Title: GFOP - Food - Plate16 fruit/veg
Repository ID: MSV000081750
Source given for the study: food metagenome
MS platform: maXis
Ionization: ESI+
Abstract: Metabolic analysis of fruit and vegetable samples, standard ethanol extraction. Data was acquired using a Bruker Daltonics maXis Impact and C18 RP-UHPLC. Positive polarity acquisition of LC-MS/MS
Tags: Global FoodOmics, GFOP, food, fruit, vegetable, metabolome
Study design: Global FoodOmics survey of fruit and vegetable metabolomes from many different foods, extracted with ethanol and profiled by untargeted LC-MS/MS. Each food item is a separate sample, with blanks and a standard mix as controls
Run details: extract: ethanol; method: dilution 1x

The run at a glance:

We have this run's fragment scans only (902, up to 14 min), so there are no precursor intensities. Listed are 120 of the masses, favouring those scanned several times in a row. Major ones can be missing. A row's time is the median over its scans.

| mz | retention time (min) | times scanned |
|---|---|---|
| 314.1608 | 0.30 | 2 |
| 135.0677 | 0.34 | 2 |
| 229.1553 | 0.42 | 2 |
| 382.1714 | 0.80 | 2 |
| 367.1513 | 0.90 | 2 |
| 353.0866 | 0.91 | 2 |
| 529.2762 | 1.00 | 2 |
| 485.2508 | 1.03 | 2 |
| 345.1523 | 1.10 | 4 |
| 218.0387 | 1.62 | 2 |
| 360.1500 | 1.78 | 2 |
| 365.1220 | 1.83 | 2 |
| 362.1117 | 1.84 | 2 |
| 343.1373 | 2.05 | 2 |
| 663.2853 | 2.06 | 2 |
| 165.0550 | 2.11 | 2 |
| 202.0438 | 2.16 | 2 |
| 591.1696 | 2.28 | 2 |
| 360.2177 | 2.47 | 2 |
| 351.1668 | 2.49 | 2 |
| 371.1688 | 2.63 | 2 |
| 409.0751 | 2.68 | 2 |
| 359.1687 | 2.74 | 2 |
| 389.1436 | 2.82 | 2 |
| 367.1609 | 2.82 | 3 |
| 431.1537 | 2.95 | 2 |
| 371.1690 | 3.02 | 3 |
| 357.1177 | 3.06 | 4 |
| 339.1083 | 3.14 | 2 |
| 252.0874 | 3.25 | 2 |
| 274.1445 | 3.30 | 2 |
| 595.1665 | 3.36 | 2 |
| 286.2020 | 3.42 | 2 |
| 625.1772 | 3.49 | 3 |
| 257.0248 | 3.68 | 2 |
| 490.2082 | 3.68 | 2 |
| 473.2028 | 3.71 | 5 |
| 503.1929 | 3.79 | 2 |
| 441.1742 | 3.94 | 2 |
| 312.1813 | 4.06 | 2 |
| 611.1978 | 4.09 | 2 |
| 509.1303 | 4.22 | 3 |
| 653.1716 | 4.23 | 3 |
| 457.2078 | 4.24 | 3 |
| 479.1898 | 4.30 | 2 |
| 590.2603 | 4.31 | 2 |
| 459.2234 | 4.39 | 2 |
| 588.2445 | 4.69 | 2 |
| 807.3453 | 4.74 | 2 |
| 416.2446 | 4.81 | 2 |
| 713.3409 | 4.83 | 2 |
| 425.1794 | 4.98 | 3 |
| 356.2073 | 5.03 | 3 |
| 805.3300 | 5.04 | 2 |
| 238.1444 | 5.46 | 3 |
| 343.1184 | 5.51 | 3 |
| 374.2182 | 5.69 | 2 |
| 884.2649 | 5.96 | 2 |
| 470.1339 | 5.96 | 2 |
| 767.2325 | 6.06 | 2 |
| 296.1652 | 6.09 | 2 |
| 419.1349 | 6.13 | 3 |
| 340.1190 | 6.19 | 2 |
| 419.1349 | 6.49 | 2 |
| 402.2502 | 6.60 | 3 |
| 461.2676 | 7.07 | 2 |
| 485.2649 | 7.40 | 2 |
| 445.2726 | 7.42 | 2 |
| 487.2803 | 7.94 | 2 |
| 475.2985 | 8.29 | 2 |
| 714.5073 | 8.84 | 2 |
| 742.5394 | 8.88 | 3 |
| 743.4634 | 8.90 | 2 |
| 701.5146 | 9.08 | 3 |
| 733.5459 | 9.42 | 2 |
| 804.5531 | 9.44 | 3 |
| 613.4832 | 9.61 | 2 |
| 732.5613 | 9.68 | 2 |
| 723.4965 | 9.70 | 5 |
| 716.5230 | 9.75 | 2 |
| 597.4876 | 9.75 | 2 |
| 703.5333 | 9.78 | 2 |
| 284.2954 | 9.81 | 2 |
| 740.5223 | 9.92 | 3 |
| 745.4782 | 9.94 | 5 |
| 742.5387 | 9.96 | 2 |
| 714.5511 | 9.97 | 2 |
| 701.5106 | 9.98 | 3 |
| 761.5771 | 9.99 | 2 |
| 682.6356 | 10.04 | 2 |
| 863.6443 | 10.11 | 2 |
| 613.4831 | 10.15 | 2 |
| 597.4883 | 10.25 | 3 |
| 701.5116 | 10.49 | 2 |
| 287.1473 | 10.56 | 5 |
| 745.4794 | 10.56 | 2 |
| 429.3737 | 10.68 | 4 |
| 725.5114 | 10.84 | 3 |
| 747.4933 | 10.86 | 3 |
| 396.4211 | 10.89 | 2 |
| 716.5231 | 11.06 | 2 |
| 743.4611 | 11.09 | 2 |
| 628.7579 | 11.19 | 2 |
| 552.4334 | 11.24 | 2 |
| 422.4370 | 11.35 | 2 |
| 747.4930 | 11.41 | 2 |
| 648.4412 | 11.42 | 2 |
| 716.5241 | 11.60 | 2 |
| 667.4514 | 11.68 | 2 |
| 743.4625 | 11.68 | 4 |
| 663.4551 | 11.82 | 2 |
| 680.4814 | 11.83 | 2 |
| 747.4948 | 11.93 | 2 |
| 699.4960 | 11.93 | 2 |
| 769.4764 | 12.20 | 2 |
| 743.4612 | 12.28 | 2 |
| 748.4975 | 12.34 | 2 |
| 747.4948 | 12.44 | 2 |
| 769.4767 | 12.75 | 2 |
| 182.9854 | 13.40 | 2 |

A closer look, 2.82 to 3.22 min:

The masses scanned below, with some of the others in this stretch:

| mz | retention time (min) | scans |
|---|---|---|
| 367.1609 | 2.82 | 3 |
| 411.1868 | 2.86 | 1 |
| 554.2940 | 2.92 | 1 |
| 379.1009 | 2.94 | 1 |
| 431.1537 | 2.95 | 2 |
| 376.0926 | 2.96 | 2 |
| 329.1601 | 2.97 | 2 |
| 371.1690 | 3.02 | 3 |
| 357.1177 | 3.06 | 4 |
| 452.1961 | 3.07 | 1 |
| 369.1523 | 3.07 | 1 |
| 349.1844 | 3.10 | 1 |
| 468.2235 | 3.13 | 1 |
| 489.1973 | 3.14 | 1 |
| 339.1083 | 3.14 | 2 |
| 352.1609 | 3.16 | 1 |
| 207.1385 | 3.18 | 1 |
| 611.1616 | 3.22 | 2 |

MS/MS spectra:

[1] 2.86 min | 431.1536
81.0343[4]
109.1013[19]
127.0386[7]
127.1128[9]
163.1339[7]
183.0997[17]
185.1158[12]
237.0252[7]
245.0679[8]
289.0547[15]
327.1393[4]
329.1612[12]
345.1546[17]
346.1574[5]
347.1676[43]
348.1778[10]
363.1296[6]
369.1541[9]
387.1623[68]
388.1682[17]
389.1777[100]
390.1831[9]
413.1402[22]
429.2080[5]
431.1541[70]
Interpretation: Best ion formula, uncertain: C17H28NaO11+.
Peak assignments: 81.0343 C5H5O+; 109.1013 C8H13+; 127.0386 C6H7O3+; 183.0997 C8H16NaO3+; 289.0547 C11H13O9+; 345.1546 C16H25O8+; 347.1676 C14H28NaO8+; 363.1296 C15H23O10+; 387.1623 C16H28NaO9+; 413.1402 C17H26NaO10+; 431.1541 precursor

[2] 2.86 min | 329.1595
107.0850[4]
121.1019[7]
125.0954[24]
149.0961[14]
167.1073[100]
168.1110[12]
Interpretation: Best ion formula, uncertain: C16H25O7+. This ion alone may not settle the call.
Peak assignments: 107.0850 C8H11+; 121.1019 C9H13+; 125.0954 C8H13O+; 149.0961 C10H13O+; 167.1073 C10H15O2+

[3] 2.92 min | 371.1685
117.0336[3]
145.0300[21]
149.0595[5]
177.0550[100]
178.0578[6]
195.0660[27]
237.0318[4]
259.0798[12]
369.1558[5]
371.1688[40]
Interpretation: Best ion formula, uncertain: C18H27O8+.
Peak assignments: 149.0595 C9H9O2+; 177.0550 C10H9O3+; 195.0660 C10H11O4+; 371.1688 precursor

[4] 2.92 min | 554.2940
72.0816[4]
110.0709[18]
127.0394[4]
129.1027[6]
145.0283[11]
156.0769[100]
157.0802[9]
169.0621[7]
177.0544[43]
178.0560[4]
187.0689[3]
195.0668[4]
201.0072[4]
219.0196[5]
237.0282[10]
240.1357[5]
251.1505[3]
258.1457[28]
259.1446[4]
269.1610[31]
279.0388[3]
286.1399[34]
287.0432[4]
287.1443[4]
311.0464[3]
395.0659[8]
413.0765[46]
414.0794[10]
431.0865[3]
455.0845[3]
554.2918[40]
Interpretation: Ion C24H40N7O8+, likely [M+H]+ of C24H39N7O8; structure open. Class: Polypeptides.
Peak assignments: 110.0709 C5H8N3+; 129.1027 C6H13N2O+; 145.0283 C9H5O2+; 156.0769 C6H10N3O2+; 177.0544 C10H9O3+; 259.1446 C15H19N2O2+; 269.1610 C12H21N4O3+; 554.2918 precursor

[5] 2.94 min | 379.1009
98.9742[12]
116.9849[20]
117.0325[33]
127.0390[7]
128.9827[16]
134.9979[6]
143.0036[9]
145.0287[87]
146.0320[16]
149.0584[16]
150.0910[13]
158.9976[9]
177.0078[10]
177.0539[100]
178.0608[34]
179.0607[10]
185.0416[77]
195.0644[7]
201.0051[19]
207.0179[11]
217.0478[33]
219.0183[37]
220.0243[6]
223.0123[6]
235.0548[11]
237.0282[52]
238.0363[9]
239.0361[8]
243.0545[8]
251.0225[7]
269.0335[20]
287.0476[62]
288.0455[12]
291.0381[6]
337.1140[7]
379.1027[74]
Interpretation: Mass differences fit C6H10O5 to 217.0478. Low-mass fragments fit 150.0910 C9H12NO+, 127.0390 C6H7O3+. No confident formula. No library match.

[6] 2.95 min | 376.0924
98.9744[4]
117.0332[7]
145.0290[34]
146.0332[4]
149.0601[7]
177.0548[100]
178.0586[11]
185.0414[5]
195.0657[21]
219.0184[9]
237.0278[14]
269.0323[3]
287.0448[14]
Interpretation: No confident formula. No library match.

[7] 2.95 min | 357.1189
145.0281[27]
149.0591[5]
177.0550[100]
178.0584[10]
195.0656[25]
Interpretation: Ion C16H21O9+, likely [M+H]+ of C16H20O9; structure open. This ion alone may not settle the call.
Peak assignments: 145.0281 C9H5O2+; 149.0591 C9H9O2+; 177.0550 C10H9O3+; 195.0656 C10H11O4+

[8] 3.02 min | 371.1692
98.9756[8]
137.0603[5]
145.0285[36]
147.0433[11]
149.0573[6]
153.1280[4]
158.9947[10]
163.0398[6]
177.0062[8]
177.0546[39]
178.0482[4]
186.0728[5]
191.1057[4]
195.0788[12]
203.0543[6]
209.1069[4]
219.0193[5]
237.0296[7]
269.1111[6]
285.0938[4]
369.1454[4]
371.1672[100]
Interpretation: Ion C16H28NaO8+, likely [M+Na]+ of C16H28O8; structure open. This scan alone may not settle the call.
Peak assignments: 137.0603 C8H9O2+; 145.0285 C9H5O2+; 147.0433 C9H7O2+; 149.0573 C7H10NaO2+; 153.1280 C10H17O+; 163.0398 C9H7O3+; 177.0546 C10H9O3+; 191.1057 C12H15O2+; 203.0543 C8H11O6+; 285.0938 C11H18NaO7+; 371.1672 precursor

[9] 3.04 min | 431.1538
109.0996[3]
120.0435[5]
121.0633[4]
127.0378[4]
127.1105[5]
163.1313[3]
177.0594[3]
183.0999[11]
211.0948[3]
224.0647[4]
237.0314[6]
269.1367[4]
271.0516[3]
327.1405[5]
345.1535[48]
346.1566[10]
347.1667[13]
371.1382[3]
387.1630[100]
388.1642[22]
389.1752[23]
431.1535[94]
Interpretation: Ion C17H28NaO11+, likely [M+Na]+ of C17H28O11; structure open.
Peak assignments: 183.0999 C8H16NaO3+; 327.1405 C14H24NaO7+; 345.1535 C16H25O8+; 347.1667 C14H28NaO8+; 387.1630 C16H28NaO9+; 431.1535 precursor

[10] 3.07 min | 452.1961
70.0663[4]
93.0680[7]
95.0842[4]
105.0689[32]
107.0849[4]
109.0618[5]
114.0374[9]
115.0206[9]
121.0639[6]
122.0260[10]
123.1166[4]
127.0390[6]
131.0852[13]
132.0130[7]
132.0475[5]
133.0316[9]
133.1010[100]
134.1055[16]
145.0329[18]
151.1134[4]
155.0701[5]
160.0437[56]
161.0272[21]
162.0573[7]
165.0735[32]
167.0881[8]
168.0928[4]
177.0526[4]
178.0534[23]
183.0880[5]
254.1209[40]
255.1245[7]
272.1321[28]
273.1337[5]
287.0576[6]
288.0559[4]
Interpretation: Best ion formula, uncertain: C19H34NO9S+.
Peak assignments: 105.0689 C8H9+; 114.0374 C5H8NS+; 115.0206 C5H7OS+; 121.0639 C8H9O+; 122.0260 C3H8NO2S+; 127.0390 C6H7O3+; 131.0852 C10H11+; 132.0475 C5H10NOS+; 133.0316 C5H9O2S+; 133.1010 C10H13+; 155.0701 C8H11O3+; 161.0272 C6H9O3S+; 162.0573 C6H12NO2S+; 165.0735 C10H13S+; 167.0881 C10H15S+; 178.0534 C6H12NO3S+; 254.1209 C13H20NO2S+; 272.1321 C13H22NO3S+

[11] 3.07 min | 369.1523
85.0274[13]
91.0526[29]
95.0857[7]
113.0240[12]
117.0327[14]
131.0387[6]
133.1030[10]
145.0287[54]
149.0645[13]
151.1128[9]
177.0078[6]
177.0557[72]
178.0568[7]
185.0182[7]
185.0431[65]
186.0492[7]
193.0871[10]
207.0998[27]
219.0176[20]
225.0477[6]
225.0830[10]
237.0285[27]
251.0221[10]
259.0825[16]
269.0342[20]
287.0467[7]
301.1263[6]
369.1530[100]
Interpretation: Best ion formula, uncertain: C16H26NaO8+.

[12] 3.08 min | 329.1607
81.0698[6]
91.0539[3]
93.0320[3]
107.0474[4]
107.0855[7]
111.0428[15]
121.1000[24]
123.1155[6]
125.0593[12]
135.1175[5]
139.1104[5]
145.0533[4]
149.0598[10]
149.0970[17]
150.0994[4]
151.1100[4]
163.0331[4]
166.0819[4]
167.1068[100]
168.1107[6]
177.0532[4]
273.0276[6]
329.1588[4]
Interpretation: Best ion formula, uncertain: C16H25O7+. This ion alone may not settle the call.
Peak assignments: 81.0698 C6H9+; 107.0855 C8H11+; 125.0593 C7H9O2+; 135.1175 C10H15+; 149.0598 C9H9O2+; 149.0970 C10H13O+; 167.1068 C10H15O2+; 329.1588 precursor

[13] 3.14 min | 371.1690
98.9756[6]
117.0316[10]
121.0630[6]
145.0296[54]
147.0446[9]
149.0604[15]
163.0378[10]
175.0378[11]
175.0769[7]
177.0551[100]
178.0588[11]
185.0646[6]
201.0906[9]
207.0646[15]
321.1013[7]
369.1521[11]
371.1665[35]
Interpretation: Ion C16H28NaO8+, likely [M+Na]+ of C16H28O8; structure open. This scan alone may not settle the call.
Peak assignments: 117.0316 C6H6NaO+; 121.0630 C6H10NaO+; 147.0446 C9H7O2+; 149.0604 C9H9O2+; 177.0551 C10H9O3+; 185.0646 C5H13O7+; 201.0906 C13H13O2+; 371.1665 precursor

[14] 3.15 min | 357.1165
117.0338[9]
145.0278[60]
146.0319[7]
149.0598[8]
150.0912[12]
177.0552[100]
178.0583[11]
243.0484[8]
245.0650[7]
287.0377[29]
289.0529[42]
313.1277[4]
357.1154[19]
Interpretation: Best ion formula, uncertain: C14H22NaO9+. This ion alone may not settle the call.
Peak assignments: 117.0338 C8H5O+; 145.0278 C9H5O2+; 149.0598 C9H9O2+; 177.0552 C10H9O3+; 245.0650 C10H13O7+; 287.0377 C9H12NaO9+; 289.0529 C9H14NaO9+; 357.1154 precursor

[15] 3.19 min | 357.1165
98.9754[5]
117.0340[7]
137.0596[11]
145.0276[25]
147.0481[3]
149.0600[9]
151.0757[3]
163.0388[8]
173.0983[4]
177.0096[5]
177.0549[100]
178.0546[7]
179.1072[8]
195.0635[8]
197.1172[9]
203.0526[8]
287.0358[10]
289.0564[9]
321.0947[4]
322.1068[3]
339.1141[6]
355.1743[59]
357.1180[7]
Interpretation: Best ion formula, uncertain: C14H22NaO9+. This ion alone may not settle the call.
Peak assignments: 117.0340 C8H5O+; 137.0596 C8H9O2+; 145.0276 C9H5O2+; 149.0600 C9H9O2+; 163.0388 C9H7O3+; 177.0549 C10H9O3+; 179.1072 C11H15O2+; 195.0635 C8H12NaO4+; 197.1172 C11H17O3+; 203.0526 C6H12NaO6+; 357.1180 precursor

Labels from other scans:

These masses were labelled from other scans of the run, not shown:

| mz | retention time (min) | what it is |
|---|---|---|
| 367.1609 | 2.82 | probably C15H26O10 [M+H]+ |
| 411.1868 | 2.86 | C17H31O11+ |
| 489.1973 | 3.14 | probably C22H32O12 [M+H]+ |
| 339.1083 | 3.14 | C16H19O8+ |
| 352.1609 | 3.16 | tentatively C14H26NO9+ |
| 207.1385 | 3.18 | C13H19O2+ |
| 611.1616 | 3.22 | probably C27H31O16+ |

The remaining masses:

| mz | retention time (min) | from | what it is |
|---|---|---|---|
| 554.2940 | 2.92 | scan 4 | probably C24H39N7O8 [M+H]+ |
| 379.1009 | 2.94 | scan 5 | unassigned |
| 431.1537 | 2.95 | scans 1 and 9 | probably C17H28O11 [M+Na]+ |
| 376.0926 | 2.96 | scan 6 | unassigned |
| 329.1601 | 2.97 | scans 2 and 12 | tentatively C16H25O7+ |
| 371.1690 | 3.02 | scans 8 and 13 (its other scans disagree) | probably C16H28O8 [M+Na]+ |
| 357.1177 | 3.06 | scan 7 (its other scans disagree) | probably C16H20O9 [M+H]+ |
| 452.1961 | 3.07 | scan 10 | tentatively C19H34NO9S+ |
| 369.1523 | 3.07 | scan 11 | tentatively C16H26NaO8+ |
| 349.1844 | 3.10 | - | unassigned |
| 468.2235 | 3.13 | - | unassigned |